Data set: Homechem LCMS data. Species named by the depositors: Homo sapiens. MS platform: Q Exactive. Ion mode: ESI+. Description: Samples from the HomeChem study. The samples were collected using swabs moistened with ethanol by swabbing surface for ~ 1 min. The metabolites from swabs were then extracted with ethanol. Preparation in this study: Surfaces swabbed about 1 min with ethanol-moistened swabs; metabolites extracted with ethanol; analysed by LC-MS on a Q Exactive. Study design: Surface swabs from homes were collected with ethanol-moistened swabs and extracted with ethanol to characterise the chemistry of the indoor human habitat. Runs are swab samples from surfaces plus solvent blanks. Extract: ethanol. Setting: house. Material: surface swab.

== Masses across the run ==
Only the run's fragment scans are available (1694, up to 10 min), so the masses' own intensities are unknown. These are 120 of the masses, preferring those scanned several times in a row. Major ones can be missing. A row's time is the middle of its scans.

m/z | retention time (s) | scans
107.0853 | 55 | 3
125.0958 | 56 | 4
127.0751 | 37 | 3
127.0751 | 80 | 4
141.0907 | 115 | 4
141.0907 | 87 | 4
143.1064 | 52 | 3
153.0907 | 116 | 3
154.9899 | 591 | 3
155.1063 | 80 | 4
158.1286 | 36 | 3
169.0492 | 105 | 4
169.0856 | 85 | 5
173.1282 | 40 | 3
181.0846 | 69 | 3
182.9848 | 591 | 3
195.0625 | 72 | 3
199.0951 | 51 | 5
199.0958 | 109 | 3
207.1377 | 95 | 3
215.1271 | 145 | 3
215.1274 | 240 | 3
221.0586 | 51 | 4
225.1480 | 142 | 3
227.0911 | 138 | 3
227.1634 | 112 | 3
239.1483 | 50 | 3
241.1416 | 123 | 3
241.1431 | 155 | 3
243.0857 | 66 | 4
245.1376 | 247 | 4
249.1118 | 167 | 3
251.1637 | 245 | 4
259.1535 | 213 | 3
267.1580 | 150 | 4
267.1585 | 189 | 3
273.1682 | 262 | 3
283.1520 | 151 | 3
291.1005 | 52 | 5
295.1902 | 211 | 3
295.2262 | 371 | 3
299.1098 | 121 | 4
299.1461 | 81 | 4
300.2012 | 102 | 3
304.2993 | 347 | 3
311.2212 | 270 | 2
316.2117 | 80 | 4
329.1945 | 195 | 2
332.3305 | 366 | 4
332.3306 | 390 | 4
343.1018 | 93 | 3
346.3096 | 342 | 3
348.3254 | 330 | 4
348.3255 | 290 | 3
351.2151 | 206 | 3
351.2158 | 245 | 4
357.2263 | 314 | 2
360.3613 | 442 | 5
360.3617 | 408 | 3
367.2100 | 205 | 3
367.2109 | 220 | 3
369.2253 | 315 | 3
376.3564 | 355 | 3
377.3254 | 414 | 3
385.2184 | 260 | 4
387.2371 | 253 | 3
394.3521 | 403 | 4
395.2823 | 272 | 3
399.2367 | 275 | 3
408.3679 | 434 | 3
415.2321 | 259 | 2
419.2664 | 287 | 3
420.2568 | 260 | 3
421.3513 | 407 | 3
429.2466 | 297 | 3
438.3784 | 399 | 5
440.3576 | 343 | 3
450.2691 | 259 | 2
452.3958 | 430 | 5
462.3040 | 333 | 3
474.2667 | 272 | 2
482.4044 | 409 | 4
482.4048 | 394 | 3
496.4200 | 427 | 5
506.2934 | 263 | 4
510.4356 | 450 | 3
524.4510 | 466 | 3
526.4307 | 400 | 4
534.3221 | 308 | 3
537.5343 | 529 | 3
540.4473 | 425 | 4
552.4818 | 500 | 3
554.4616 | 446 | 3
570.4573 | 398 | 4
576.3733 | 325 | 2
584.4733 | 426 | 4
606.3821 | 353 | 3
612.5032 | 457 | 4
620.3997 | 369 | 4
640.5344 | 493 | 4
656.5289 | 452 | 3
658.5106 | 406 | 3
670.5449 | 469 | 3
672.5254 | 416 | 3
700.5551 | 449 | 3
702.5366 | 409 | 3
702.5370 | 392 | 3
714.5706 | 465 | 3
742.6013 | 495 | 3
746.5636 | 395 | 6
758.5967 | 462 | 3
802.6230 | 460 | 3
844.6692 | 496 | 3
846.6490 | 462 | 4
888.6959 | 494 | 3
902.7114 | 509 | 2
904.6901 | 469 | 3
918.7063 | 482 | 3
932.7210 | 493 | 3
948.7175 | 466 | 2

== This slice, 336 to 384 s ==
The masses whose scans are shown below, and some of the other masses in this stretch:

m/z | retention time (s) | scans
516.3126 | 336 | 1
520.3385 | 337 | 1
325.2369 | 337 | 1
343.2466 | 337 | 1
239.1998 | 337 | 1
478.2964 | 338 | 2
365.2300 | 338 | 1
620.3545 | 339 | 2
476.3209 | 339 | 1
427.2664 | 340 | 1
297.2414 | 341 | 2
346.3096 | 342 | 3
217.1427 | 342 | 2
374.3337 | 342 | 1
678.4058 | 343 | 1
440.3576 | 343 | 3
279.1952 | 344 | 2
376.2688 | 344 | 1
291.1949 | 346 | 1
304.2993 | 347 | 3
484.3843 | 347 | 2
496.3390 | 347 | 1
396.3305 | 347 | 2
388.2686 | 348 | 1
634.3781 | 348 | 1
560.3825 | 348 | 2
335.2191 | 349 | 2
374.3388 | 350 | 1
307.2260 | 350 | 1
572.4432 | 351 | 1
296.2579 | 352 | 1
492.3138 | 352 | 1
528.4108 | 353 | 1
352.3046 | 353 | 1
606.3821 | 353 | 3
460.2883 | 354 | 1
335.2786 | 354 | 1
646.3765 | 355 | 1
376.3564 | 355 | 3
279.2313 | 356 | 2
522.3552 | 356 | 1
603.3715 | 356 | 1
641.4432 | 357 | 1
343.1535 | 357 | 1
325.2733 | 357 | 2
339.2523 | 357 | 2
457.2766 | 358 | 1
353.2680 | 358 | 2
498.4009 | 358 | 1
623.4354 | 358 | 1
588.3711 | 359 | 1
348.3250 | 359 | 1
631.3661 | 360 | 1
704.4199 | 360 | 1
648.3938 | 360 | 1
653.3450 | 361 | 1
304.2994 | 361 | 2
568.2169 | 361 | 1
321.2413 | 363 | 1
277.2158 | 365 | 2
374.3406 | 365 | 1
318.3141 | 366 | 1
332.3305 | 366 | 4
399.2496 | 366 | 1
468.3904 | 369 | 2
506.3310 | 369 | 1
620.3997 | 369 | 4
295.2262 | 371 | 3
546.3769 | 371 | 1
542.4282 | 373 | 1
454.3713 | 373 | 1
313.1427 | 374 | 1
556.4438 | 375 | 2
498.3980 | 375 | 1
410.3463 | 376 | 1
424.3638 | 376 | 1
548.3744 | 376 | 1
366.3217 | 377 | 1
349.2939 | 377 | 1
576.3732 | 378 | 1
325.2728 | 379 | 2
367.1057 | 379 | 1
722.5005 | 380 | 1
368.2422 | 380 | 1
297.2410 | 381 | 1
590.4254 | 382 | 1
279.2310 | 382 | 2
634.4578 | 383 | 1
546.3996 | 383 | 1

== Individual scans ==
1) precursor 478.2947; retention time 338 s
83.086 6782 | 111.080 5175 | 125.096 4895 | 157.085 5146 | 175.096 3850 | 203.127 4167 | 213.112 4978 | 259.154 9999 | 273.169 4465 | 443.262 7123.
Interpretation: Fragments with one fitting formula: 157.085 C8H13O3+, 111.080 C7H11O+, 83.086 C6H11+.

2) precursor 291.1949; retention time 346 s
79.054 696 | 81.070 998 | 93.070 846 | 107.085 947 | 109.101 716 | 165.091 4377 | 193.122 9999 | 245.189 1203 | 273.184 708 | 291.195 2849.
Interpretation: Ion formula C18H27O3+; adduct and structure open. (p = 0.99).
Peak assignments: 79.054 C6H7+; 81.070 C6H9+; 93.070 C7H9+; 107.085 C8H11+; 109.101 C8H13+; 165.091 C10H13O2+; 193.122 C12H17O2+ (C6H10O lost); 245.189 C17H25O+ (CH2O2 lost); 273.184 C18H25O2+ (H2O lost); 291.195 precursor

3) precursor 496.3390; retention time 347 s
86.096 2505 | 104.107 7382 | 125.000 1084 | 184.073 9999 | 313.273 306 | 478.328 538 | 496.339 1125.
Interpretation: [M+H]+ of LPC 16:0, C24H50NO7P (rule-based lipid annotation).
Peak assignments: 86.096 C5H12N+; 104.107 C5H14NO+; 125.000 C2H6O4P+; 184.073 C5H15NO4P+; 478.328 C24H49NO6P+ (H2O lost); 496.339 precursor

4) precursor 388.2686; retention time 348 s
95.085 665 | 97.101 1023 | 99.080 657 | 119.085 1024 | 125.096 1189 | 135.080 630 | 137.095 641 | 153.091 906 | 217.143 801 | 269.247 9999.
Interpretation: Ion formula probably C20H38NO6+. (p = 0.75).
Peak assignments: 95.085 C7H11+; 97.101 C7H13+; 99.080 C6H11O+; 119.085 C9H11+; 135.080 C9H11O+; 137.095 C9H13O+; 153.091 C9H13O2+; 217.143 C11H21O4+; 269.247 C17H33O2+

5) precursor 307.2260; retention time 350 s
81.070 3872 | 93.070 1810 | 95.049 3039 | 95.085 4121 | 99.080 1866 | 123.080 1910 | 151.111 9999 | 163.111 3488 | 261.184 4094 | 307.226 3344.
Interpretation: Ion formula C19H31O3+; adduct and structure open. (p = 1.00).
Peak assignments: 81.070 C6H9+; 93.070 C7H9+; 95.049 C6H7O+; 95.085 C7H11+; 99.080 C6H11O+; 123.080 C8H11O+; 151.111 C10H15O+; 163.111 C11H15O+; 261.184 C17H25O2+ (C2H6O lost); 307.226 precursor

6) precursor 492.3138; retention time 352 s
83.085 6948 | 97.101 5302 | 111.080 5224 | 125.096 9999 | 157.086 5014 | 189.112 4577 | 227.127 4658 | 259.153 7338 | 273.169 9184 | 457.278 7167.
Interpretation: Likely formula C24H42O9 ([M+NH4]+, ion C24H46NO9+). (p = 0.93).
Peak assignments: 83.085 C6H11+; 97.101 C7H13+; 111.080 C7H11O+; 157.086 C8H13O3+; 189.112 C9H17O4+; 227.127 C12H19O4+; 259.153 C13H23O5+; 273.169 C14H25O5+; 457.278 C24H41O8+ (H2O + NH3 lost)

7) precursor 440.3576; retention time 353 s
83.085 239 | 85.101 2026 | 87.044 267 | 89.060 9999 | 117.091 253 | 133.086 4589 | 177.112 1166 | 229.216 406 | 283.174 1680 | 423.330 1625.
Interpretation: Likely formula C22H46O7 ([M+NH4]+, ion C22H50NO7+). (p = 1.00). Class: Organooxygen compounds.
Ranked candidates for C22H46O7 [M+NH4]+: 45% CCCCCCCCCCOCCOCCOCCOCCOCCOCCO; 6% CC(C)CCCCCCCOCCOCCOCCOCCOCCOCCO; 49% not listed
Peak assignments: 85.101 C6H13+; 89.060 C4H9O2+; 133.086 C6H13O3+; 177.112 C8H17O4+; 229.216 C14H29O2+; 283.174 C12H27O7+; 423.330 C22H47O7+ (NH3 lost)

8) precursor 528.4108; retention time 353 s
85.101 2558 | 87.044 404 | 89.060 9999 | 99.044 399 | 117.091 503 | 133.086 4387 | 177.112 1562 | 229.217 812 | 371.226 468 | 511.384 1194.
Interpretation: Likely formula C26H54O9 ([M+NH4]+, ion C26H58NO9+). (p = 0.99). Class: Organooxygen compounds.
Ranked candidates for C26H54O9 [M+NH4]+: 46% CCCCCCCCCCOCCOCCOCCOCCOCCOCCOCCOCCO; 5% CC(C)CCCCCCCOCCOCCOCCOCCOCCOCCOCCOCCO; 49% not listed
Peak assignments: 85.101 C6H13+; 87.044 C4H7O2+; 89.060 C4H9O2+; 117.091 C6H13O2+; 133.086 C6H13O3+; 177.112 C8H17O4+; 371.226 C16H35O9+; 511.384 C26H55O9+ (NH3 lost)

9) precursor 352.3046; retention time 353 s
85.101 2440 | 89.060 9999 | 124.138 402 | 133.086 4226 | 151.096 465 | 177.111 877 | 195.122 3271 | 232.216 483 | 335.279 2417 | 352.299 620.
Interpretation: Likely formula C18H38O5 ([M+NH4]+, ion C18H42NO5+). (p = 0.98). Class: Organooxygen compounds.
Ranked candidates for C18H38O5 [M+NH4]+: 37% 2-[2-[2-(2-decoxyethoxy)ethoxy]ethoxy]ethanol, CCCCCCCCCCOCCOCCOCCOCCO; 5% 2-[2-[2-[2-(8-methylnonoxy)ethoxy]ethoxy]ethoxy]ethanol, CC(C)CCCCCCCOCCOCCOCCOCCO; 58% not listed
Peak assignments: 85.101 C6H13+; 151.096 C6H15O4+; 195.122 C8H19O5+; 335.279 C18H39O5+ (NH3 lost)

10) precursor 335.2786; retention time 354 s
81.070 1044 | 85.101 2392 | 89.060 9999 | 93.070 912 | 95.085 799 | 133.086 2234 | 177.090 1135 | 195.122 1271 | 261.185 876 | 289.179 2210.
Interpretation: Elutes with scan 9, and together they fit one molecule, C18H38O5, as [M+NH4]+ there and [M+H]+ here. That would make the ion C18H39O5+.
Peak assignments: 81.070 C6H9+; 85.101 C6H13+; 93.070 C7H9+; 95.085 C7H11+; 195.122 C8H19O5+

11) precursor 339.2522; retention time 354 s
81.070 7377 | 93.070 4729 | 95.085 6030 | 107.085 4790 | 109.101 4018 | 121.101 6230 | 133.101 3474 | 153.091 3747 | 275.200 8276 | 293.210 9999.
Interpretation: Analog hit: FA 18:2;O3 | [M+H-H2O]+ | delta +28.0313 | +C2H4. (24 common, 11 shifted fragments) Ion formula C20H35O4+. The formula is firmer than the structure.
Peak assignments: 81.070 C6H9+; 93.070 C7H9+; 95.085 C7H11+; 107.085 C8H11+; 109.101 C8H13+; 121.101 C9H13+; 133.101 C10H13+; 275.200 C18H27O2+; 293.210 C18H29O3+ (C2H6O lost)

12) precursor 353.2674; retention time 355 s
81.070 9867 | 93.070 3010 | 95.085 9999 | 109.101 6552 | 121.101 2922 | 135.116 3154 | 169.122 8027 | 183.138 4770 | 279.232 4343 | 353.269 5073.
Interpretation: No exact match. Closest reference: FA 20:3 ([M+H]+ 307.2632), shifted by +46.0055 (+CH2O2). (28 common, 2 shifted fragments) So [M+H]+ of C21H36O4. The scaffold is a hypothesis.
Peak assignments: 81.070 C6H9+; 93.070 C7H9+; 95.085 C7H11+; 109.101 C8H13+; 121.101 C9H13+; 135.116 C10H15+; 169.122 C10H17O2+; 183.138 C11H19O2+; 353.269 precursor

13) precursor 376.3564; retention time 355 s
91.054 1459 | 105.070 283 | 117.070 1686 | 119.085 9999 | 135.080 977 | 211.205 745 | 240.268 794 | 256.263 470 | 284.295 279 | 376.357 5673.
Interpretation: Ion formula C25H46NO+; adduct and structure open. (p = 0.92). Class: Benzene and substituted derivatives.
Peak assignments: 91.054 C7H7+; 117.070 C9H9+; 119.085 C9H11+; 135.080 C9H11O+; 211.205 C14H27O+; 240.268 C16H34N+; 256.263 C16H34NO+; 376.357 precursor

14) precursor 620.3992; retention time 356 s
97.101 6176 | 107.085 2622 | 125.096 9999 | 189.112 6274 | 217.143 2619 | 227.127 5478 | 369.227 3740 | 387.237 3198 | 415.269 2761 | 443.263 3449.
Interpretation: Likely formula C31H54O11 ([M+NH4]+, ion C31H58NO11+). (p = 1.00).
Peak assignments: 97.101 C7H13+; 107.085 C8H11+; 189.112 C9H17O4+; 217.143 C11H21O4+; 227.127 C12H19O4+; 369.227 C20H33O6+; 387.237 C20H35O7+; 415.269 C22H39O7+; 443.263 C23H39O8+

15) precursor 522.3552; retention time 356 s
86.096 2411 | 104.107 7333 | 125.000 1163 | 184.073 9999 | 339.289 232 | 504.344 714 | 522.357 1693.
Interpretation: Fragments are those of a lysophosphatidylcholine. Mass fits LPC 18:1, C26H52NO7P, as [M+H]+.
Peak assignments: 86.096 C5H12N+; 104.107 C5H14NO+; 125.000 C2H6O4P+; 184.073 C5H15NO4P+; 504.344 C26H51NO6P+ (H2O lost); 522.357 precursor

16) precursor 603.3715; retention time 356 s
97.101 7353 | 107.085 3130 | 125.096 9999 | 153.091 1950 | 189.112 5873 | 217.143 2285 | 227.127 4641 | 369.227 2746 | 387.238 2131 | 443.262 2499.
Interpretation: Likely formula C31H54O11 ([M+H]+, ion C31H55O11+). (p = 0.98).
Peak assignments: 97.101 C7H13+; 107.085 C8H11+; 153.091 C9H13O2+; 189.112 C9H17O4+; 217.143 C11H21O4+; 227.127 C12H19O4+; 369.227 C20H33O6+; 387.238 C20H35O7+; 443.262 C23H39O8+

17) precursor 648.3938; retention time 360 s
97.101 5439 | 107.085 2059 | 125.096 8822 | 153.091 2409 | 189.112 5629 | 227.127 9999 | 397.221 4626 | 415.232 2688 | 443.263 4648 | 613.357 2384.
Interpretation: Likely formula C32H54O12 ([M+NH4]+, ion C32H58NO12+). (p = 0.92).
Peak assignments: 97.101 C7H13+; 107.085 C8H11+; 153.091 C9H13O2+; 189.112 C9H17O4+; 227.127 C12H19O4+; 397.221 C21H33O7+; 415.232 C21H35O8+; 443.263 C23H39O8+; 613.357 C32H53O11+ (H2O + NH3 lost)

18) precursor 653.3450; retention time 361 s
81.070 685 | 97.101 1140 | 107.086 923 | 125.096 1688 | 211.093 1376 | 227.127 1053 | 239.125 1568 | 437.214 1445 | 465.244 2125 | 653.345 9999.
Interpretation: Fragments with one fitting formula: 107.086 C8H11+, 97.101 C7H13+, 81.070 C6H9+. Tentative formulas, best first: C36H54NaO7S+ 0.10.

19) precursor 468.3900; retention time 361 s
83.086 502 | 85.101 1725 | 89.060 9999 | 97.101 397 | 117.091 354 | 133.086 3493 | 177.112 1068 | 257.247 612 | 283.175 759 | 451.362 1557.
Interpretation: Likely formula C24H50O7 ([M+NH4]+, ion C24H54NO7+). (p = 0.80).
Ranked candidates for C24H50O7 [M+NH4]+: 38% Hexaethylene glycol monododecyl ether, CCCCCCCCCCCCOCCOCCOCCOCCOCCOCCO; 5% CCCCCCCCCCC(C)OCCOCCOCCOCCOCCOCCO (in silico); 57% not listed
Peak assignments: 83.086 C6H11+; 85.101 C6H13+; 257.247 C16H33O2+; 283.175 C12H27O7+; 451.362 C24H51O7+ (NH3 lost)

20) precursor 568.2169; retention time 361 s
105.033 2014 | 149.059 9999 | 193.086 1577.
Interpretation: Likely formula C30H30O10 ([M+NH4]+, ion C30H34NO10+). (p = 0.99).
Ranked candidates for C30H30O10 [M+NH4]+: 19% O=C(OCCOCCOC(=O)c1ccccc1C(=O)OCCOCCOC(=O)c1ccccc1)c1ccccc1 (in silico); 81% not listed
Peak assignments: 105.033 C7H5O+; 149.059 C9H9O2+; 193.086 C11H13O3+

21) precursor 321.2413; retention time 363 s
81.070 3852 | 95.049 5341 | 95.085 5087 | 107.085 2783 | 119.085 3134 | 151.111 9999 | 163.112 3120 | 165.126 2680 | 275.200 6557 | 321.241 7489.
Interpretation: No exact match. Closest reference: FA 18:2;O3 ([M+H-2H2O]+ 293.2111), shifted by +28.0313 (+C2H4). 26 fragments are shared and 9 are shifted. Ion formula C20H33O3+. Reads as C2H4 more (chain two carbons longer, or two methyls). The link is tentative.
Peak assignments: 81.070 C6H9+; 95.049 C6H7O+; 95.085 C7H11+; 107.085 C8H11+; 119.085 C9H11+; 151.111 C10H15O+; 163.112 C11H15O+; 165.126 C11H17O+; 275.200 C18H27O2+ (C2H6O lost); 321.241 precursor

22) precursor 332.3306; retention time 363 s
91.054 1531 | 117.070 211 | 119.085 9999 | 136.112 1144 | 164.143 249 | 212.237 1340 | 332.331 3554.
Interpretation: Ion formula C23H42N+; adduct and structure open. (p = 1.00). Class: Benzene and substituted derivatives.
Peak assignments: 91.054 C7H7+; 119.085 C9H11+; 136.112 C9H14N+; 212.237 C14H30N+; 332.331 precursor

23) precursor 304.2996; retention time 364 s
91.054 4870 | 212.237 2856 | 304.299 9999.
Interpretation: [M]+ of C21H38N: Benzododecinium, CCCCCCCCCCCC[N+](C)(C)Cc1ccccc1, or an isomer much like it. (p = 0.97).
Peak assignments: 91.054 C7H7+; 212.237 C14H30N+ (C7H8 lost); 304.299 precursor

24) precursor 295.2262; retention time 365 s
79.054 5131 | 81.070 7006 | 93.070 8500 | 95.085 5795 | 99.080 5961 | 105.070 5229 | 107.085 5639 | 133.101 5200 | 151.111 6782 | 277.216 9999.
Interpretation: Ion formula C18H31O3+; adduct and structure open. (p = 1.00).
Peak assignments: 79.054 C6H7+; 81.070 C6H9+; 93.070 C7H9+; 95.085 C7H11+; 99.080 C6H11O+; 105.070 C8H9+; 107.085 C8H11+; 133.101 C10H13+; 151.111 C10H15O+; 277.216 C18H29O2+ (H2O lost)

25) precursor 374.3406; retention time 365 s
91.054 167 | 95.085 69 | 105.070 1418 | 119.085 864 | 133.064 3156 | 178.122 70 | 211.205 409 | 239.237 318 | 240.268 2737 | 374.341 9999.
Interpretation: Likely formula C25H44NO ([M]+, ion C25H44NO+). (p = 0.80).
Ranked candidates for C25H44NO [M]+: 20% CCCCCCCCCCCCCC[N+](C)(C)Cc1ccc(C(C)=O)cc1 (in silico); 80% not listed
Peak assignments: 91.054 C7H7+; 105.070 C8H9+; 119.085 C9H11+; 133.064 C9H9O+; 211.205 C14H27O+; 239.237 C16H31O+; 240.268 C16H34N+; 374.341 precursor

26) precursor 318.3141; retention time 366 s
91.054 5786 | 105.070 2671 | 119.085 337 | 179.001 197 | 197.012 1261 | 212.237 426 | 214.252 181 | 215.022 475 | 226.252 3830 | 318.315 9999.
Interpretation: Likely formula C22H40N ([M]+, ion C22H40N+). (p = 0.84). Class: Benzene and substituted derivatives.
Ranked candidates for C22H40N [M]+: 52% Benzalkonium, CCCCCCCCCCCCC[N+](C)(C)Cc1ccccc1; 31% benzyl-dimethyl-[(2S)-tridecan-2-yl]azanium, CCCCCCCCCCCC(C)[N+](C)(C)Cc1ccccc1; 17% not listed
Peak assignments: 91.054 C7H7+; 105.070 C8H9+; 119.085 C9H11+; 212.237 C14H30N+; 226.252 C15H32N+ (C7H8 lost); 318.315 precursor

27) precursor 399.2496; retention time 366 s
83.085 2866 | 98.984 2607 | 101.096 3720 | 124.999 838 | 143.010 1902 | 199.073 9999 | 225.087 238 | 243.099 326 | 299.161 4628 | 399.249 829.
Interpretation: C18H39O7P, seen as [M+H]+. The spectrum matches Tri(butoxyethyl)phosphate, CCCCOCCOP(=O)(OCCOCCCC)OCCOCCCC (MSI level 2).
Peak assignments: 83.085 C6H11+; 98.984 H4O4P+; 101.096 C6H13O+; 124.999 C2H6O4P+; 143.010 C2H8O5P+; 199.073 C6H16O5P+; 225.087 C8H18O5P+; 243.099 C8H20O6P+; 299.161 C12H28O6P+; 399.249 precursor

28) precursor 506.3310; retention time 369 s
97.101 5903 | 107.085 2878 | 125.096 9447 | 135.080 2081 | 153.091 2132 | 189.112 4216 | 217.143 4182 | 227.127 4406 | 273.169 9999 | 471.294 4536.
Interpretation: Likely formula C25H44O9 ([M+NH4]+, ion C25H48NO9+). (p = 0.99). Class: Glycerolipids.
Peak assignments: 97.101 C7H13+; 107.085 C8H11+; 135.080 C9H11O+; 153.091 C9H13O2+; 189.112 C9H17O4+; 217.143 C11H21O4+; 227.127 C12H19O4+; 273.169 C14H25O5+; 471.294 C25H43O8+ (H2O + NH3 lost)

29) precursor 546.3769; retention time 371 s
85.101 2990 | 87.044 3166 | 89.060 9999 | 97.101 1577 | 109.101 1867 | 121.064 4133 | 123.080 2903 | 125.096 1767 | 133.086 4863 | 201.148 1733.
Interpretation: Fragments with one fitting formula: 133.086 C6H13O3+, 123.080 C8H11O+, 121.064 C8H9O+, 109.101 C8H13+, 97.101 C7H13+, 89.060 C4H9O2+, 87.044 C4H7O2+, 85.101 C6H13+. Commonly read as 133.086 (polyethylene glycol unit), 89.060 (polyethylene glycol unit), though other structures fit.

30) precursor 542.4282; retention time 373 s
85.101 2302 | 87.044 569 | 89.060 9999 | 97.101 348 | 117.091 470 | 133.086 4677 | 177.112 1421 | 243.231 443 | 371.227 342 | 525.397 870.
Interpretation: Tentatively CCCCCCCCCCCOCCOCCOCCOCCOCCOCCOCCOCCO or a related isomer (C27H56O9, [M+NH4]+). (p = 0.52). Class: Organooxygen compounds.
Peak assignments: 85.101 C6H13+; 87.044 C4H7O2+; 89.060 C4H9O2+; 117.091 C6H13O2+; 133.086 C6H13O3+; 177.112 C8H17O4+; 243.231 C15H31O2+; 525.397 C27H57O9+ (NH3 lost)

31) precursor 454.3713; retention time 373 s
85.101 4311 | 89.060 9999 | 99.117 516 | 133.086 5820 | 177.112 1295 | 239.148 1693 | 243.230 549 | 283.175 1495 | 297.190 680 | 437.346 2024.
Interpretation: Likely formula C23H48O7 ([M+NH4]+, ion C23H52NO7+). (p = 0.98). Class: Organooxygen compounds.
Ranked candidates for C23H48O7 [M+NH4]+: 10% CCCCCCCCCCCOCCOCCOCCOCCOCCOCCO; 10% CCCCCCCCCCOCC(C)OCCOCCOCCOCCOCCO (in silico); 80% not listed
Peak assignments: 85.101 C6H13+; 89.060 C4H9O2+; 99.117 C7H15+; 133.086 C6H13O3+; 177.112 C8H17O4+; 239.148 C10H23O6+; 243.230 C15H31O2+; 283.175 C12H27O7+; 297.190 C13H29O7+; 437.346 C23H49O7+ (NH3 lost)

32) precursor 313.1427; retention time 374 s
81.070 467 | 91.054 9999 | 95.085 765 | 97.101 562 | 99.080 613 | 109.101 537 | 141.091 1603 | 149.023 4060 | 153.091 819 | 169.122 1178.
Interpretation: Ion formula C19H21O4+; adduct and structure open. (p = 1.00). Class: Benzene and substituted derivatives. May be an in-source fragment.
Peak assignments: 81.070 C6H9+; 91.054 C7H7+; 95.085 C7H11+; 97.101 C7H13+; 99.080 C6H11O+; 109.101 C8H13+; 141.091 C8H13O2+; 149.023 C8H5O3+; 153.091 C9H13O2+

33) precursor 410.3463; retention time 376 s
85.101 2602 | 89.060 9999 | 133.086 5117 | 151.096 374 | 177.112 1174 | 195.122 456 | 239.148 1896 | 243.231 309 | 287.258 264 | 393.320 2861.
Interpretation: Tentatively 2-[2-[2-[2-(2-undecoxyethoxy)ethoxy]ethoxy]ethoxy]ethanol, CCCCCCCCCCCOCCOCCOCCOCCOCCO or a related isomer (C21H44O6, [M+NH4]+). (p = 0.66).
Peak assignments: 85.101 C6H13+; 195.122 C8H19O5+; 239.148 C10H23O6+; 393.320 C21H45O6+ (NH3 lost)

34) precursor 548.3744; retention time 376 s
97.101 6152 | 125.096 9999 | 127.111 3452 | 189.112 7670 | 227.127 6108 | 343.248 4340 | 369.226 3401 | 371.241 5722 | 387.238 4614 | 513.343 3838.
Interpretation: Ion formula probably C26H55NNaO9+. Another ion of the same compound would help confirm this. (p = 0.67).
Peak assignments: 97.101 C7H13+; 127.111 C8H15O+; 189.112 C9H17O4+; 227.127 C12H19O4+

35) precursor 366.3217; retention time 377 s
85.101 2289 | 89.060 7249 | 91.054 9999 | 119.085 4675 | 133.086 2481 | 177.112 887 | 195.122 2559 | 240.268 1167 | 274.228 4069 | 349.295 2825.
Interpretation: Likely formula C19H40O5 ([M+NH4]+, ion C19H44NO5+). (p = 0.82). Class: Organooxygen compounds. This scan alone may not settle the call.
Peak assignments: 85.101 C6H13+; 91.054 C7H7+; 119.085 C9H11+; 195.122 C8H19O5+; 240.268 C16H34N+; 349.295 C19H41O5+ (NH3 lost)

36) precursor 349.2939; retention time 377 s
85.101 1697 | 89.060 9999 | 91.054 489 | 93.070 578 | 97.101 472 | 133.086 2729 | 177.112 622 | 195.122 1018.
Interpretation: Comes out with scan 35, and together they fit one molecule, C19H40O5, as [M+NH4]+ there and [M+H]+ here. The ion is then C19H41O5+.
Peak assignments: 85.101 C6H13+; 91.054 C7H7+; 93.070 C7H9+; 97.101 C7H13+; 195.122 C8H19O5+

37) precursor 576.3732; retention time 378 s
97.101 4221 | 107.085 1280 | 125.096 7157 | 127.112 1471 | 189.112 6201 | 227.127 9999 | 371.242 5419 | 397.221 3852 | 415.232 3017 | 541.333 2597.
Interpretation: Ion formula probably C29H54NO10+.
Peak assignments: 97.101 C7H13+; 107.085 C8H11+; 127.112 C8H15O+; 189.112 C9H17O4+; 227.127 C12H19O4+; 371.242 C20H35O6+; 415.232 C21H35O8+

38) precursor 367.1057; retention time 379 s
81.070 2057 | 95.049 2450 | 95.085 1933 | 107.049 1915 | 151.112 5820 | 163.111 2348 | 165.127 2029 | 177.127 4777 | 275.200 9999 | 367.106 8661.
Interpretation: Fragments with one fitting formula: 165.127 C11H17O+, 163.111 C11H15O+, 151.112 C10H15O+, 107.049 C7H7O+, 95.085 C7H11+, 95.049 C6H7O+, 81.070 C6H9+.

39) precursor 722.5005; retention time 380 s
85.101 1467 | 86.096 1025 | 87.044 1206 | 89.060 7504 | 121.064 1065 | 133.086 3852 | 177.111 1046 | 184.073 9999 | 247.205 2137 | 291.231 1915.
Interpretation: Fragments with one fitting formula: 133.086 C6H13O3+, 121.064 C8H9O+, 89.060 C4H9O2+, 87.044 C4H7O2+, 86.096 C5H12N+, 85.101 C6H13+. Commonly read as 133.086 (polyethylene glycol unit), 89.060 (polyethylene glycol unit), though other structures fit.

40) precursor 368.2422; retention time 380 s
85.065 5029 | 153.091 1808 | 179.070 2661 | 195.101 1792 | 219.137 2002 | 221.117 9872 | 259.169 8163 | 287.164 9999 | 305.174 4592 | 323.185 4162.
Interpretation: Ion formula C20H34NO5+; adduct and structure open. (p = 0.99).
Peak assignments: 85.065 C5H9O+; 153.091 C9H13O2+; 179.070 C10H11O3+; 195.101 C11H15O3+; 219.137 C14H19O2+; 221.117 C13H17O3+; 259.169 C17H23O2+; 287.164 C18H23O3+; 305.174 C18H25O4+; 323.185 C18H27O5+ (C2H7N lost)

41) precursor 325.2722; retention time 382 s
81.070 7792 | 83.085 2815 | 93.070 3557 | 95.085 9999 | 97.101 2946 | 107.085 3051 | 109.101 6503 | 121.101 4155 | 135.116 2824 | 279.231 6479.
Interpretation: Likely formula C20H36O3 ([M+H]+, ion C20H37O3+). (p = 0.86). Class: Fatty Acyls.
Peak assignments: 81.070 C6H9+; 83.085 C6H11+; 93.070 C7H9+; 95.085 C7H11+; 97.101 C7H13+; 107.085 C8H11+; 109.101 C8H13+; 121.101 C9H13+; 135.116 C10H15+; 279.231 C18H31O2+ (C2H6O lost)

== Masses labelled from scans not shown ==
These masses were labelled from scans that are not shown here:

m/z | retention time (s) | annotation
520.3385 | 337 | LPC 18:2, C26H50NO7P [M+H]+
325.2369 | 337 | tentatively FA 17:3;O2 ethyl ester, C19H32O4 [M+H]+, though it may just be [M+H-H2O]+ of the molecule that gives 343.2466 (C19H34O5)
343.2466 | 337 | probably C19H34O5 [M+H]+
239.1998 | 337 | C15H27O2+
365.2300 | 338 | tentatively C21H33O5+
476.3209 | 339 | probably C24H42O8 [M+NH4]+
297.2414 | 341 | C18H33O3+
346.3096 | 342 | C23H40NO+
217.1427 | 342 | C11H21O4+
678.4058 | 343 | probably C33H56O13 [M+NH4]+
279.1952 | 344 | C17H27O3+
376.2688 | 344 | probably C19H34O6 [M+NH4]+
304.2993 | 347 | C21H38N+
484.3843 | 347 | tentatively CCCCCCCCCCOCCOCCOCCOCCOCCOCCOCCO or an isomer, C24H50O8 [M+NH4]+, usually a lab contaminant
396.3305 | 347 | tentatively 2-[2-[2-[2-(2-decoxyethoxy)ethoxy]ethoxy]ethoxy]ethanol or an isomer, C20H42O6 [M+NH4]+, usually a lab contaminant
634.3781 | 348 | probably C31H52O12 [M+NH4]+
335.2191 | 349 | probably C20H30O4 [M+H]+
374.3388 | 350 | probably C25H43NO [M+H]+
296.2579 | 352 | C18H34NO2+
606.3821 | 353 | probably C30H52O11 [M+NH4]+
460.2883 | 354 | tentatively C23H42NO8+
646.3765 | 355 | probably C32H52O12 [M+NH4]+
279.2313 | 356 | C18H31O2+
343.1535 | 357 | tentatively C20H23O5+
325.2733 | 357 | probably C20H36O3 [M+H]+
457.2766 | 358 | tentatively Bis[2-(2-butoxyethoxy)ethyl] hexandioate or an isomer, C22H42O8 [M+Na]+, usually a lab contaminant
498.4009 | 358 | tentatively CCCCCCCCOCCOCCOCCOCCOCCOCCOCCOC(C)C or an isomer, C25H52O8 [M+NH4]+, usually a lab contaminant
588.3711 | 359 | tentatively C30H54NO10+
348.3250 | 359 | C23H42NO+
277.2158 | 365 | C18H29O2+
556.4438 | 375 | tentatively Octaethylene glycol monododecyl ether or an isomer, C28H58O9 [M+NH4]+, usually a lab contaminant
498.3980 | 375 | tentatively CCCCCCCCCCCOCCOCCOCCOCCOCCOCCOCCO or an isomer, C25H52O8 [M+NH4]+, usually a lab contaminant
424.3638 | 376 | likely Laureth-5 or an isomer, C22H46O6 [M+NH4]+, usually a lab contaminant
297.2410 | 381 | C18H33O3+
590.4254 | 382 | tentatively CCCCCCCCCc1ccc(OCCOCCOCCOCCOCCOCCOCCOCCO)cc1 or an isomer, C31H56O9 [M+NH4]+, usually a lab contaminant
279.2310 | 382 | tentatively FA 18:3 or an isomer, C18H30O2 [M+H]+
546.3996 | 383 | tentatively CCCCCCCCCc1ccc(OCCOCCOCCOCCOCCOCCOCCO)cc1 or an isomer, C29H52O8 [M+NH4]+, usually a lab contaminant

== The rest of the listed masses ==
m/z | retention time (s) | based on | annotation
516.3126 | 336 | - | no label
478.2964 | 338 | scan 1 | no label
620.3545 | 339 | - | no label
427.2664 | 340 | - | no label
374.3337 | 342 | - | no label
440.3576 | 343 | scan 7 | probably C22H46O7 [M+NH4]+, in a PEG-type series, so probably a contaminant
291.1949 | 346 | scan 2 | C18H27O3+
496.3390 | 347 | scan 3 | LPC 16:0, C24H50NO7P [M+H]+
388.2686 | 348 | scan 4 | tentatively C20H38NO6+
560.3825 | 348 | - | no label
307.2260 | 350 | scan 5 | C19H31O3+
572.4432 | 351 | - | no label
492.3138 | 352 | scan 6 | probably C24H42O9 [M+NH4]+
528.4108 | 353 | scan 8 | probably C26H54O9 [M+NH4]+, in a PEG-type series, so probably a contaminant
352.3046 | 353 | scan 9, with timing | probably [M+NH4]+ of the molecule that gives 335.2786 (C18H38O5)
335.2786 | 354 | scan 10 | probably C18H38O5 [M+H]+
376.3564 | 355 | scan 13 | C25H46NO+
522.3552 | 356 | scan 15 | LPC 18:1, C26H52NO7P [M+H]+
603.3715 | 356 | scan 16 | probably C31H54O11 [M+H]+
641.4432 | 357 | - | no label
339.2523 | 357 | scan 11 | C20H35O4+
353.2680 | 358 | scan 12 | probably C21H36O4 [M+H]+
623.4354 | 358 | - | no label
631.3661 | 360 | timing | probably [M+H]+ of the molecule that gives 648.3938 (C32H54O12)
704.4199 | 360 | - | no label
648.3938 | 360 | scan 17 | probably C32H54O12 [M+NH4]+
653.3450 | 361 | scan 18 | no label
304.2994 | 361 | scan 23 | Benzododecinium or an isomer, C21H38N [M]+, usually a lab contaminant
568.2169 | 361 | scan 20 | probably C30H30O10 [M+NH4]+
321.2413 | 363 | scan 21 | C20H33O3+
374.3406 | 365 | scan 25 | probably C25H44NO [M]+
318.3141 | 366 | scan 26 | probably C22H40N [M]+
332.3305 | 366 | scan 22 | C23H42N+
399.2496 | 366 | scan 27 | putatively Tri(butoxyethyl)phosphate, C18H39O7P [M+H]+, usually a lab contaminant
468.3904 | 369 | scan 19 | probably C24H50O7 [M+NH4]+, in a PEG-type series, so probably a contaminant
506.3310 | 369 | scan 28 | probably C25H44O9 [M+NH4]+
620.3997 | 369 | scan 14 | probably C31H54O11 [M+NH4]+
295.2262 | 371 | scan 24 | C18H31O3+
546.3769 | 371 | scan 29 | no label
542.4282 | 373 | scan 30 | tentatively CCCCCCCCCCCOCCOCCOCCOCCOCCOCCOCCOCCO or an isomer, C27H56O9 [M+NH4]+, usually a lab contaminant
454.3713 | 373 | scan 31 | probably C23H48O7 [M+NH4]+
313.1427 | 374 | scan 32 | C19H21O4+
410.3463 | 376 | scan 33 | tentatively 2-[2-[2-[2-(2-undecoxyethoxy)ethoxy]ethoxy]ethoxy]ethanol or an isomer, C21H44O6 [M+NH4]+, usually a lab contaminant
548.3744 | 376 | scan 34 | tentatively C26H55NNaO9+
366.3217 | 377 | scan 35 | probably C19H40O5 [M+NH4]+
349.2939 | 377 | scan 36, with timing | probably [M+H]+ of the molecule that gives 366.3217 (C19H40O5)
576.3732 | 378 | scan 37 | tentatively C29H54NO10+
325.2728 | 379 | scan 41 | probably C20H36O3 [M+H]+
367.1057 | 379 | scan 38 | no label
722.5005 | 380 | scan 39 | no label
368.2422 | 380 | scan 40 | C20H34NO5+
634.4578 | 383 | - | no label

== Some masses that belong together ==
- At 354 s, 2 masses probably come from one molecule, C18H38O5: 335.2786 [M+H]+ and 352.3046 [M+NH4]+.
- At 360 s, 2 masses probably come from one molecule, C32H54O12: 648.3938 [M+NH4]+ and 631.3661 [M+H]+.
- At 377 s, 2 masses probably come from one molecule, C19H40O5: 366.3217 [M+NH4]+ and 349.2939 [M+H]+.